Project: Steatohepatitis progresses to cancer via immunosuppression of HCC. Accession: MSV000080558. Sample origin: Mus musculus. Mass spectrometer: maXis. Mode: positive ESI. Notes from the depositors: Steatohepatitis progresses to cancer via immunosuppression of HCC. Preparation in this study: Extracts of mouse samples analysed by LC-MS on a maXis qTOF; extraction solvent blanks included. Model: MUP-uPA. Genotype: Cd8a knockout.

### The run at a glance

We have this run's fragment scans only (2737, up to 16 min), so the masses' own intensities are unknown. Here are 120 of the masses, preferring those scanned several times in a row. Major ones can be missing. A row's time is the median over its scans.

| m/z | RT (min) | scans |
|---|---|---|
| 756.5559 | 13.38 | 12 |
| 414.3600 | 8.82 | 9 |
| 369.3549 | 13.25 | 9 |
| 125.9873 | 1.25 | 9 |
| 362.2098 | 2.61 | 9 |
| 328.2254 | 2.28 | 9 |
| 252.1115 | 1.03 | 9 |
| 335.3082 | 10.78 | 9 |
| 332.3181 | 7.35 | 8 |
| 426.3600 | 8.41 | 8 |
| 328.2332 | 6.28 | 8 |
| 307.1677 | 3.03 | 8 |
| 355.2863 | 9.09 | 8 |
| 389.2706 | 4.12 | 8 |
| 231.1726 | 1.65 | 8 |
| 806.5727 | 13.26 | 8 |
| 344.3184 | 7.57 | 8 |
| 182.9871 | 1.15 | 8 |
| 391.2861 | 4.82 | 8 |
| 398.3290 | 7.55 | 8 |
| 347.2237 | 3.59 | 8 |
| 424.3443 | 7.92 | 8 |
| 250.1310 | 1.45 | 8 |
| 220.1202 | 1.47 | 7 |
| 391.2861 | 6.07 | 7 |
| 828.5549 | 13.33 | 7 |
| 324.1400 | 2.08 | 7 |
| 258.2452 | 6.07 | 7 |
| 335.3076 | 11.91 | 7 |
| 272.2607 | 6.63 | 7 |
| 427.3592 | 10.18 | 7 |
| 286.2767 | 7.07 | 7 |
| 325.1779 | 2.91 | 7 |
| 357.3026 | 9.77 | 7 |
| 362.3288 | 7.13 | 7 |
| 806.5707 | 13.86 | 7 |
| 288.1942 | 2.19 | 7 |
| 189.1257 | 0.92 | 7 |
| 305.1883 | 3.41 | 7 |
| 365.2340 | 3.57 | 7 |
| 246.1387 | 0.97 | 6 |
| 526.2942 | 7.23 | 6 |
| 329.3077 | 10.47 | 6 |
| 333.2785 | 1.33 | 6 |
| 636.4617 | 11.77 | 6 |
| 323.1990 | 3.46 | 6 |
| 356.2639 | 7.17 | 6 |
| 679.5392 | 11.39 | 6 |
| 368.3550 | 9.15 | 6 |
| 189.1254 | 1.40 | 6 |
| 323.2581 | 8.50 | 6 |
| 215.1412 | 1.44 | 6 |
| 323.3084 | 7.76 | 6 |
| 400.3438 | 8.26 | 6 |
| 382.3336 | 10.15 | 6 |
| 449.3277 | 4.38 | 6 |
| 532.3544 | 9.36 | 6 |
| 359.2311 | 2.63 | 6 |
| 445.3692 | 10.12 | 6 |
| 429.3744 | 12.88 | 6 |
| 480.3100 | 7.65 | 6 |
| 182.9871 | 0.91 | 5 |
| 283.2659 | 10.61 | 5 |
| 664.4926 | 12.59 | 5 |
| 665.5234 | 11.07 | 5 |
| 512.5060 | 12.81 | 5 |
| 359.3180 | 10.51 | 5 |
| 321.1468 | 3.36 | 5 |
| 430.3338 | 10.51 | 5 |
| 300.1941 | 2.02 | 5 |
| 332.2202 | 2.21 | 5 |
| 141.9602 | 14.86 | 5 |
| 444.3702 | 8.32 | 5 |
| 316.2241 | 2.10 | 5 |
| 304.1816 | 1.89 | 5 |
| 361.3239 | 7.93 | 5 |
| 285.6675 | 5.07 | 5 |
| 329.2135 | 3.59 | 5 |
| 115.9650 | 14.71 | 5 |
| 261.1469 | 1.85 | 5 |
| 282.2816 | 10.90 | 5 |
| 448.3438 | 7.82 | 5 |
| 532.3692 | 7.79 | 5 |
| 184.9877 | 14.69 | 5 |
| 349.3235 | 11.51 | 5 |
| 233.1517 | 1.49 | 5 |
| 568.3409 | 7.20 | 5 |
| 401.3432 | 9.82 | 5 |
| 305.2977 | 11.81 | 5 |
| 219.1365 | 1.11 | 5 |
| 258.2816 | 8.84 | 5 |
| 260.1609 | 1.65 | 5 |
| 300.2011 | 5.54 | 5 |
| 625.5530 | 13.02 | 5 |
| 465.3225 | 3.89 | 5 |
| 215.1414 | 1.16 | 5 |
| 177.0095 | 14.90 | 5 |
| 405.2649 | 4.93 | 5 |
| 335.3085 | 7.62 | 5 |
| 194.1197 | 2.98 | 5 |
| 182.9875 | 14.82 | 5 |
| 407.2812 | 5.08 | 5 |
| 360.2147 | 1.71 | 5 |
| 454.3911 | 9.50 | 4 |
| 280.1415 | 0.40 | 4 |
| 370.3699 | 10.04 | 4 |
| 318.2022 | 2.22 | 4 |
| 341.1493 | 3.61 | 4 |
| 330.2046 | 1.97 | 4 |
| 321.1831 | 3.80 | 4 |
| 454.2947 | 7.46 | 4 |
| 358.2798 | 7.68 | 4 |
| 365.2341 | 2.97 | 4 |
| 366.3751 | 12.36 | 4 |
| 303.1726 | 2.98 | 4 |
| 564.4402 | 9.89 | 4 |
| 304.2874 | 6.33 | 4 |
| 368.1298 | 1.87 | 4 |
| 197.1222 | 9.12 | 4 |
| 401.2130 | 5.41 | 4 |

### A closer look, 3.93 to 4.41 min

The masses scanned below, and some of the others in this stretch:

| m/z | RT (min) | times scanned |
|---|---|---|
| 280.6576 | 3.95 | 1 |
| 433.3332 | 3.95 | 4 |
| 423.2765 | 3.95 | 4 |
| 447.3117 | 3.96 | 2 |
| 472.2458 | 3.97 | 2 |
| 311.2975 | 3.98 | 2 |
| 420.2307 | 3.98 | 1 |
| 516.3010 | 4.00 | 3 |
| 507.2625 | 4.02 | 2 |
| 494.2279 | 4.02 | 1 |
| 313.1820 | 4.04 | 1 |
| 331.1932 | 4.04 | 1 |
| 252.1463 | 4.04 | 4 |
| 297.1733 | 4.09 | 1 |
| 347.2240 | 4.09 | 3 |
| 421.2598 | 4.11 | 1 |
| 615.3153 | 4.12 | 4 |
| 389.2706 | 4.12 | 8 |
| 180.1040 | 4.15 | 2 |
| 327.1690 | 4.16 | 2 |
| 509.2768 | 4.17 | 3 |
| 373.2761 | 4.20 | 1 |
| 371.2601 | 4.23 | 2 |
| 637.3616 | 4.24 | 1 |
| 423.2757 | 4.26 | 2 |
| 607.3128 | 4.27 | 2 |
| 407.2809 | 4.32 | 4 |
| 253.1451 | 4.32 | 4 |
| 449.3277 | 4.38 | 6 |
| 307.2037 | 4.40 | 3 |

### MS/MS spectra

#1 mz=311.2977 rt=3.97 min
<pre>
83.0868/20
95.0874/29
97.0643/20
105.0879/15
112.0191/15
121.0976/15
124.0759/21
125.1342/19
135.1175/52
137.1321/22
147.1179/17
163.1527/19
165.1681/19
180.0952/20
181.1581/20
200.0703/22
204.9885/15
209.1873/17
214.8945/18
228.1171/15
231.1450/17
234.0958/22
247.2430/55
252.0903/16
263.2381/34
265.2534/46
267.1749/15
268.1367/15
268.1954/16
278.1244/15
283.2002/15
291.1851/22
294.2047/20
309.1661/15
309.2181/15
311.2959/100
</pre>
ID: A weak lead: FA 18:1 ethyl ester, C20H38O2, [M+H]+.

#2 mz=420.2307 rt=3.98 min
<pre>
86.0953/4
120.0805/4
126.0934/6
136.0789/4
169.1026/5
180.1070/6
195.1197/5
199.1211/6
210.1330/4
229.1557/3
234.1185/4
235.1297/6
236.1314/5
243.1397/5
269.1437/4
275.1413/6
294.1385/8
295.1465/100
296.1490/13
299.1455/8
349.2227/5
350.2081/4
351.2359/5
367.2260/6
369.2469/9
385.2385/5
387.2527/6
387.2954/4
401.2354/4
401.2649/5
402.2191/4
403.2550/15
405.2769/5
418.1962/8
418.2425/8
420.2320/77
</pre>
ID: Ion formula probably C25H30N3O3+.
Assigned peaks: m/z 126.0934 C7H12NO+; m/z 169.1026 C13H13+; m/z 195.1197 C15H15+; m/z 236.1314 C13H18NO3+; m/z 243.1397 C16H19O2+; m/z 275.1413 C15H19N2O3+; m/z 295.1465 C18H19N2O2+; m/z 299.1455 C22H19O+; m/z 349.2227 C24H29O2+ (CHN3O lost); m/z 420.2320 C25H30N3O3+ precursor

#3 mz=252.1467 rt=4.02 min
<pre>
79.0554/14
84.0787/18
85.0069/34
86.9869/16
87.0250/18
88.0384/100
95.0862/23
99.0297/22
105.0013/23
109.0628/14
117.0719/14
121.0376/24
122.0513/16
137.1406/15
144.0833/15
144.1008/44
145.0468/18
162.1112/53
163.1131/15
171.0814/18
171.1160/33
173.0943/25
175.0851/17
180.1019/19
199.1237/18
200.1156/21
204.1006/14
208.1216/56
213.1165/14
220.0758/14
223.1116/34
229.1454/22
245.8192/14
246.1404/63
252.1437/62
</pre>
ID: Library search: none. No formula scored well. By mass alone: 88.0384 C3H6NO2+, 79.0554 C6H7+.

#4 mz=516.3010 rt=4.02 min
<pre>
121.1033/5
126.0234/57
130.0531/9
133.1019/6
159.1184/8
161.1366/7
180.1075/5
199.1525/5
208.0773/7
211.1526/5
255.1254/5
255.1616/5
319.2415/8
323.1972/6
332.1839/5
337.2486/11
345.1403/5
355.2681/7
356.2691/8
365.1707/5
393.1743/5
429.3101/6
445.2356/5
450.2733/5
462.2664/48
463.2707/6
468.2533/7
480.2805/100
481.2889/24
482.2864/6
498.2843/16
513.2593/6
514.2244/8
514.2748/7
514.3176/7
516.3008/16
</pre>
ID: Formula C26H45NO7S, ion [M+H]+. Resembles taurohyocholic acid (OC1CCC2(C)C(C1)C(O)C(O)C1C3CCC(C(C)CCC(=O)NCCS(=O)(=O)O)C3(C)CCC12) but not peak for peak; possibly an isomer.
Assigned peaks: m/z 126.0234 C2H8NO3S+; m/z 319.2415 C24H31+; m/z 450.2733 C25H40NO4S+; m/z 462.2664 C26H40NO4S+ (3 H2O lost); m/z 480.2805 C26H42NO5S+ (2 H2O lost); m/z 516.3008 C26H46NO7S+ precursor

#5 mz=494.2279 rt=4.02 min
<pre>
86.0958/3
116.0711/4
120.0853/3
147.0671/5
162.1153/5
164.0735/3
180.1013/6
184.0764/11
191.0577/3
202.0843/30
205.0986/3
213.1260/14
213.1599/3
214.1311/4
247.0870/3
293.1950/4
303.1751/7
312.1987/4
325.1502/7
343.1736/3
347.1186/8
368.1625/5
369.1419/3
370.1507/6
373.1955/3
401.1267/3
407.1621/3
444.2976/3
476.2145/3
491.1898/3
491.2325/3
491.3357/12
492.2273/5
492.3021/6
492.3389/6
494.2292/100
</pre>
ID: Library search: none. No formula scored well. By mass alone: 116.0711 C5H10NO2+, 86.0958 C5H12N+.

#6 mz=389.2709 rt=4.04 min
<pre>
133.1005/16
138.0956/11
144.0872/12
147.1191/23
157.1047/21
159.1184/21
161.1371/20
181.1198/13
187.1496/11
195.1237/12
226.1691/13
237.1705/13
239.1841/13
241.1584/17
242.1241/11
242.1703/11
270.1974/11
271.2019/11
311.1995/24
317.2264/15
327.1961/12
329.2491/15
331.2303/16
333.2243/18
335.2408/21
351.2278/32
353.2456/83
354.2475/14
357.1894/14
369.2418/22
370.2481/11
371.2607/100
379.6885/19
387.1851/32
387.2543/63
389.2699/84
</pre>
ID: The ion is C24H37O4+.

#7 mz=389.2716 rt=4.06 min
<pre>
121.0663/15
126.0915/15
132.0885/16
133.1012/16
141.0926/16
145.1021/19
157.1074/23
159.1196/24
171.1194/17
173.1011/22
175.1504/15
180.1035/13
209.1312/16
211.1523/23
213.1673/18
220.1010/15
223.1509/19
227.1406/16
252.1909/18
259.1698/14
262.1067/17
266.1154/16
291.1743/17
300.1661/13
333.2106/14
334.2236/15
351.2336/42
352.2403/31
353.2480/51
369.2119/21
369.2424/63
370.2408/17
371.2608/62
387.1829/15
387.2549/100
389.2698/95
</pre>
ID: Ion formula probably C24H37O4+.

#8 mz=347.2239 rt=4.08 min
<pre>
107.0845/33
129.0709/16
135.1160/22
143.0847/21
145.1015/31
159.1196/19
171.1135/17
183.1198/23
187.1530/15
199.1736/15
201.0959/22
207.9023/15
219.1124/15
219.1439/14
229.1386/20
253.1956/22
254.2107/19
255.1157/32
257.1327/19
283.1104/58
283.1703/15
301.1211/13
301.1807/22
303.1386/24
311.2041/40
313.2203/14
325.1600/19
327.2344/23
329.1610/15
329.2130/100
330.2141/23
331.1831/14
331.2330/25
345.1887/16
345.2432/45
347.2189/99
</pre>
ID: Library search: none. No formula scored well. Precursor loses H2O to 329.2130, 2 H2O to 311.2041, C2H6O to 301.1807.

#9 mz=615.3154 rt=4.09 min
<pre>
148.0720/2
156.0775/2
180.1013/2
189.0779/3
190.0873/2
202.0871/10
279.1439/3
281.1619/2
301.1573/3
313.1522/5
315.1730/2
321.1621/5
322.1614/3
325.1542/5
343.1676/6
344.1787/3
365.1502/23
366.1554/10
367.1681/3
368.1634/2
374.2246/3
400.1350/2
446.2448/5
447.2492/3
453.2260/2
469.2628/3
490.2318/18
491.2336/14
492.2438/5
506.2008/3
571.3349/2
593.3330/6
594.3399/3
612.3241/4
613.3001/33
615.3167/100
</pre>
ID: The ion is C33H44N4NaO6+. Class: Tetrapyrroles and derivatives.
Assigned peaks: m/z 148.0720 C4H10N3O3+; m/z 156.0775 C6H10N3O2+; m/z 279.1439 C11H20N4NaO3+; m/z 571.3349 C32H44N4NaO4+ (CO2 lost); m/z 615.3167 C33H44N4NaO6+ precursor

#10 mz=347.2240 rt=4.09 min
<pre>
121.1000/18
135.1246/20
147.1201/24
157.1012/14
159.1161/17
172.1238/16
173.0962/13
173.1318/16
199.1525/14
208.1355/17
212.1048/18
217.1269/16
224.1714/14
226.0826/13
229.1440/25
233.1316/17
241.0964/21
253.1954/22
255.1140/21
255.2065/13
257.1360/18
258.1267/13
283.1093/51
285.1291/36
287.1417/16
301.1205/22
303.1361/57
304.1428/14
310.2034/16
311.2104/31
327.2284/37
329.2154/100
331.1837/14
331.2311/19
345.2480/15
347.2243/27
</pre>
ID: Ion formula probably C21H31O4+. Much of the strong signal is not assigned to this ion.

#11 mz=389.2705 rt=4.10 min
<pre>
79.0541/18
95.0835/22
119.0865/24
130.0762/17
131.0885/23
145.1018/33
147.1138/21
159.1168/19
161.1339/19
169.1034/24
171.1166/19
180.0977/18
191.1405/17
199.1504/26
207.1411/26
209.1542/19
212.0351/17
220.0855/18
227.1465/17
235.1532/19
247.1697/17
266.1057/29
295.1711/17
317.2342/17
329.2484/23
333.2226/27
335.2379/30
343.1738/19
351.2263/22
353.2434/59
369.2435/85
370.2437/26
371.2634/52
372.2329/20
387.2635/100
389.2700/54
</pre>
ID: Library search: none. No formula scored well. Precursor loses H2O to 371.2634, 3 H2O to 335.2379, C2H4O2 to 329.2484.

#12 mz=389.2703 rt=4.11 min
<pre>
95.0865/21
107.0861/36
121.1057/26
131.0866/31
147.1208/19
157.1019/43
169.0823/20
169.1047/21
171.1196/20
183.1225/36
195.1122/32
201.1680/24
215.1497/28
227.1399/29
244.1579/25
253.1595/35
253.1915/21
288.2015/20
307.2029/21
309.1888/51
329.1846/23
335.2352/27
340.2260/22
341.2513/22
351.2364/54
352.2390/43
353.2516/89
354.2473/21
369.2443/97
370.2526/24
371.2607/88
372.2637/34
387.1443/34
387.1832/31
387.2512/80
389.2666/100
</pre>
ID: The ion is C24H37O4+.

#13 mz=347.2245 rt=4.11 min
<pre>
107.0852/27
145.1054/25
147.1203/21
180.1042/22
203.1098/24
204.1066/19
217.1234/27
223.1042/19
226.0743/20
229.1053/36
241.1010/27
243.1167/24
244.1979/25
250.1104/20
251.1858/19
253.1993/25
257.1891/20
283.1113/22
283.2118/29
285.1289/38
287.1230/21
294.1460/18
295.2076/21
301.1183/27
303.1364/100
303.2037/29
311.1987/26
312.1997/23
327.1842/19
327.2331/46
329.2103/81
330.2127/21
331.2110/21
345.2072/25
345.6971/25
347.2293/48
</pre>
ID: Ion formula probably C21H31O4+. Much of the strong signal is not assigned to this ion.

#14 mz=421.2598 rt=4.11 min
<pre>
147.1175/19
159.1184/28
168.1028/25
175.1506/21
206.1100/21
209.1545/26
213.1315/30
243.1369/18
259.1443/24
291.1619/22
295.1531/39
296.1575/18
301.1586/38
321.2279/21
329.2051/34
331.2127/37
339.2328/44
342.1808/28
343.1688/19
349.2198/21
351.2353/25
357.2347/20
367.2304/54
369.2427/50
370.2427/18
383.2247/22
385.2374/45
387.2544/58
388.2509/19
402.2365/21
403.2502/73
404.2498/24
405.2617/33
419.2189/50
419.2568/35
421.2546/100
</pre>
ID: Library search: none. No formula scored well. Precursor loses H2O to 403.2502, 2 H2O to 385.2374, 3 H2O to 367.2304.

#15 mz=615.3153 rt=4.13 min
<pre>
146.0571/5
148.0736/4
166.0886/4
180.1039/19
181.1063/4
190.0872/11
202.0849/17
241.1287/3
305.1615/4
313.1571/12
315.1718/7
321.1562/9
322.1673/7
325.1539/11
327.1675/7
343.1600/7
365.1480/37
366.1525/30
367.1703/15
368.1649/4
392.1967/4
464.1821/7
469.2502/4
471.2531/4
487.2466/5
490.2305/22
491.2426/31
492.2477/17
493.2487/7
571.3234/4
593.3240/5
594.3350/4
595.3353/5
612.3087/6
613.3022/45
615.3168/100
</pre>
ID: The ion is C33H44N4NaO6+. Class: Tetrapyrroles and derivatives.
Assigned peaks: m/z 166.0886 C9H12NO2+; m/z 180.1039 C10H14NO2+; m/z 366.1525 C23H21NNaO2+; m/z 615.3168 C33H44N4NaO6+ precursor

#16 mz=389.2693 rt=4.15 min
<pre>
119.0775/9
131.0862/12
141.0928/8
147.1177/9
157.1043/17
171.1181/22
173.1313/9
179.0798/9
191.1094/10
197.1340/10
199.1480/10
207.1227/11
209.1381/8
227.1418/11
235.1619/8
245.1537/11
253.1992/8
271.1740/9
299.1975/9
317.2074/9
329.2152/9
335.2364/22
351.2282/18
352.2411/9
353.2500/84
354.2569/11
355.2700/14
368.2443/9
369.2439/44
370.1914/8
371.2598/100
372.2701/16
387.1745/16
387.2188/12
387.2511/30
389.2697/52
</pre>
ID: The ion is C24H37O4+. Class: Steroids and steroid derivatives.
Assigned peaks: m/z 131.0862 C10H11+; m/z 141.0928 C8H13O2+; m/z 147.1177 C11H15+; m/z 157.1043 C12H13+; m/z 171.1181 C13H15+; m/z 191.1094 C12H15O2+; m/z 197.1340 C15H17+; m/z 199.1480 C15H19+; m/z 245.1537 C16H21O2+; m/z 253.1992 C19H25+; m/z 271.1740 C18H23O2+; m/z 329.2152 C21H29O3+ (C3H8O lost); m/z 335.2364 C24H31O+ (3 H2O lost); m/z 353.2500 C24H33O2+ (2 H2O lost); m/z 371.2598 C24H35O3+ (H2O lost); m/z 389.2697 C24H37O4+ precursor

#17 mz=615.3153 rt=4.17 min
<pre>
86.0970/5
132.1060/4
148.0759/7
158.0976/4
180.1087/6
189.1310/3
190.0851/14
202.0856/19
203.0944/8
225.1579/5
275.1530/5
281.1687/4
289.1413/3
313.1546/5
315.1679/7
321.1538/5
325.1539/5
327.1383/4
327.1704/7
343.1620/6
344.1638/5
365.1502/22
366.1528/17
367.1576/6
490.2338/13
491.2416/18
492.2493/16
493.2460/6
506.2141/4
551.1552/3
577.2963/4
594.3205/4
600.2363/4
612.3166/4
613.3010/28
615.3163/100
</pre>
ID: Likely formula C33H44N4O6 ([M+Na]+, ion C33H44N4NaO6+). This scan alone may not settle the call.
Assigned peaks: m/z 86.0970 C5H12N+; m/z 158.0976 C11H12N+; m/z 189.1310 C13H17O+; m/z 281.1687 C18H21N2O+; m/z 615.3163 C33H44N4NaO6+ precursor
Possible structures for C33H44N4O6 [M+Na]+ (probability): Urobilinogen, CCC1=C(C)C(Cc2[nH]c(Cc3[nH]c(CC4NC(=O)C(C)=C4CC)c(C)c3CCC(=O)O)c(CCC(=O)O)c2C)NC1=O (0.34); other (0.66)

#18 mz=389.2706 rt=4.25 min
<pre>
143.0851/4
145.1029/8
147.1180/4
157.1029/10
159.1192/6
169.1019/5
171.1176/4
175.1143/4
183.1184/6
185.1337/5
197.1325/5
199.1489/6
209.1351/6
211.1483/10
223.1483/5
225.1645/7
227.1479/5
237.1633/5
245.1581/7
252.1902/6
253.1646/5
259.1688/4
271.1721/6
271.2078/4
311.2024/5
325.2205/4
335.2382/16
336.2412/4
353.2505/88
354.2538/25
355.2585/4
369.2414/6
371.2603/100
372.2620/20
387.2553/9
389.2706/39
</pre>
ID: The ion is C24H37O4+. Class: Steroids and steroid derivatives.
Assigned peaks: m/z 145.1029 C11H13+; m/z 157.1029 C12H13+; m/z 159.1192 C12H15+; m/z 169.1019 C13H13+; m/z 183.1184 C14H15+; m/z 185.1337 C14H17+; m/z 197.1325 C15H17+; m/z 199.1489 C15H19+; m/z 209.1351 C16H17+; m/z 211.1483 C16H19+; m/z 225.1645 C17H21+; m/z 245.1581 C16H21O2+; m/z 259.1688 C17H23O2+; m/z 271.1721 C18H23O2+; m/z 311.2024 C21H27O2+; m/z 325.2205 C22H29O2+; m/z 335.2382 C24H31O+ (3 H2O lost); m/z 353.2505 C24H33O2+ (2 H2O lost); m/z 371.2603 C24H35O3+ (H2O lost); m/z 389.2706 C24H37O4+ precursor

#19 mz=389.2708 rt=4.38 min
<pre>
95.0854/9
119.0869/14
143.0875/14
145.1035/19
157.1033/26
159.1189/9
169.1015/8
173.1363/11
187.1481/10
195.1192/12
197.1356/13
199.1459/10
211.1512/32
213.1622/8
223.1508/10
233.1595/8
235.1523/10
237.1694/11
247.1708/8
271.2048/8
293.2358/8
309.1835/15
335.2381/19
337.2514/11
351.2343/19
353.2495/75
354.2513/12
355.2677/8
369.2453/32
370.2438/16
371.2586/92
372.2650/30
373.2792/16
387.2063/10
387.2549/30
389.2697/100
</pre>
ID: The ion is C24H37O4+. Class: Steroids and steroid derivatives.
Assigned peaks: m/z 95.0854 C7H11+; m/z 119.0869 C9H11+; m/z 143.0875 C11H11+; m/z 145.1035 C11H13+; m/z 157.1033 C12H13+; m/z 159.1189 C12H15+; m/z 169.1015 C13H13+; m/z 187.1481 C14H19+; m/z 195.1192 C15H15+; m/z 197.1356 C15H17+; m/z 211.1512 C16H19+; m/z 247.1708 C16H23O2+; m/z 271.2048 C19H27O+; m/z 335.2381 C24H31O+ (3 H2O lost); m/z 353.2495 C24H33O2+ (2 H2O lost); m/z 371.2586 C24H35O3+ (H2O lost); m/z 389.2697 C24H37O4+ precursor

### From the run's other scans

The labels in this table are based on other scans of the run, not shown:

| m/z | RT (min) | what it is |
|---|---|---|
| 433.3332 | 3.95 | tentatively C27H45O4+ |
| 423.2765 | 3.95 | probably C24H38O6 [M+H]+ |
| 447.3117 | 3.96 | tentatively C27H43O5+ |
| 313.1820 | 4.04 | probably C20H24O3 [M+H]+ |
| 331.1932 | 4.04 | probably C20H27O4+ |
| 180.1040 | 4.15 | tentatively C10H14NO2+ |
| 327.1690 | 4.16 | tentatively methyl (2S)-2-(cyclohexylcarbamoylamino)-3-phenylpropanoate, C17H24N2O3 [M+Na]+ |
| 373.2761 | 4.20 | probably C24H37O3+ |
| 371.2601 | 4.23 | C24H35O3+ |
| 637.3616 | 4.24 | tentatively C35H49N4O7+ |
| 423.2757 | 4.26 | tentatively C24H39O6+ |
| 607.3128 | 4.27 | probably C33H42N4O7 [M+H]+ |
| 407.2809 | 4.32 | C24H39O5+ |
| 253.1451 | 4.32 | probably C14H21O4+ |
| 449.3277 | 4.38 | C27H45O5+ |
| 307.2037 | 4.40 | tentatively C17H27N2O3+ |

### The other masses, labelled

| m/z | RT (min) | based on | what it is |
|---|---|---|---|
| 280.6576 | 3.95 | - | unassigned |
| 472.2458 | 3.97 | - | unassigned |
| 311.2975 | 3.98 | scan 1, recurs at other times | tentatively FA 18:1 ethyl ester, C20H38O2 [M+H]+ (perhaps background, or a peak's tail) |
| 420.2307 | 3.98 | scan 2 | tentatively C25H30N3O3+ |
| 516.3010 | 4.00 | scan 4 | tentatively taurohyocholic acid or an isomer, C26H45NO7S [M+H]+ |
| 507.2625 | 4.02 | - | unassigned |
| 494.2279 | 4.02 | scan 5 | unassigned |
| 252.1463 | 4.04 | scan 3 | unassigned |
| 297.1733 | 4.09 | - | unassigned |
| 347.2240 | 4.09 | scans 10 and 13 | tentatively C21H31O4+ (the spectrum may be mixed) |
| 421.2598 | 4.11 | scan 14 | unassigned |
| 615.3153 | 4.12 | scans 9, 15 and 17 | probably C33H44N4O6 [M+Na]+ |
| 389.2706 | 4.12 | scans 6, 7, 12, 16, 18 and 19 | probably C24H37O4+ |
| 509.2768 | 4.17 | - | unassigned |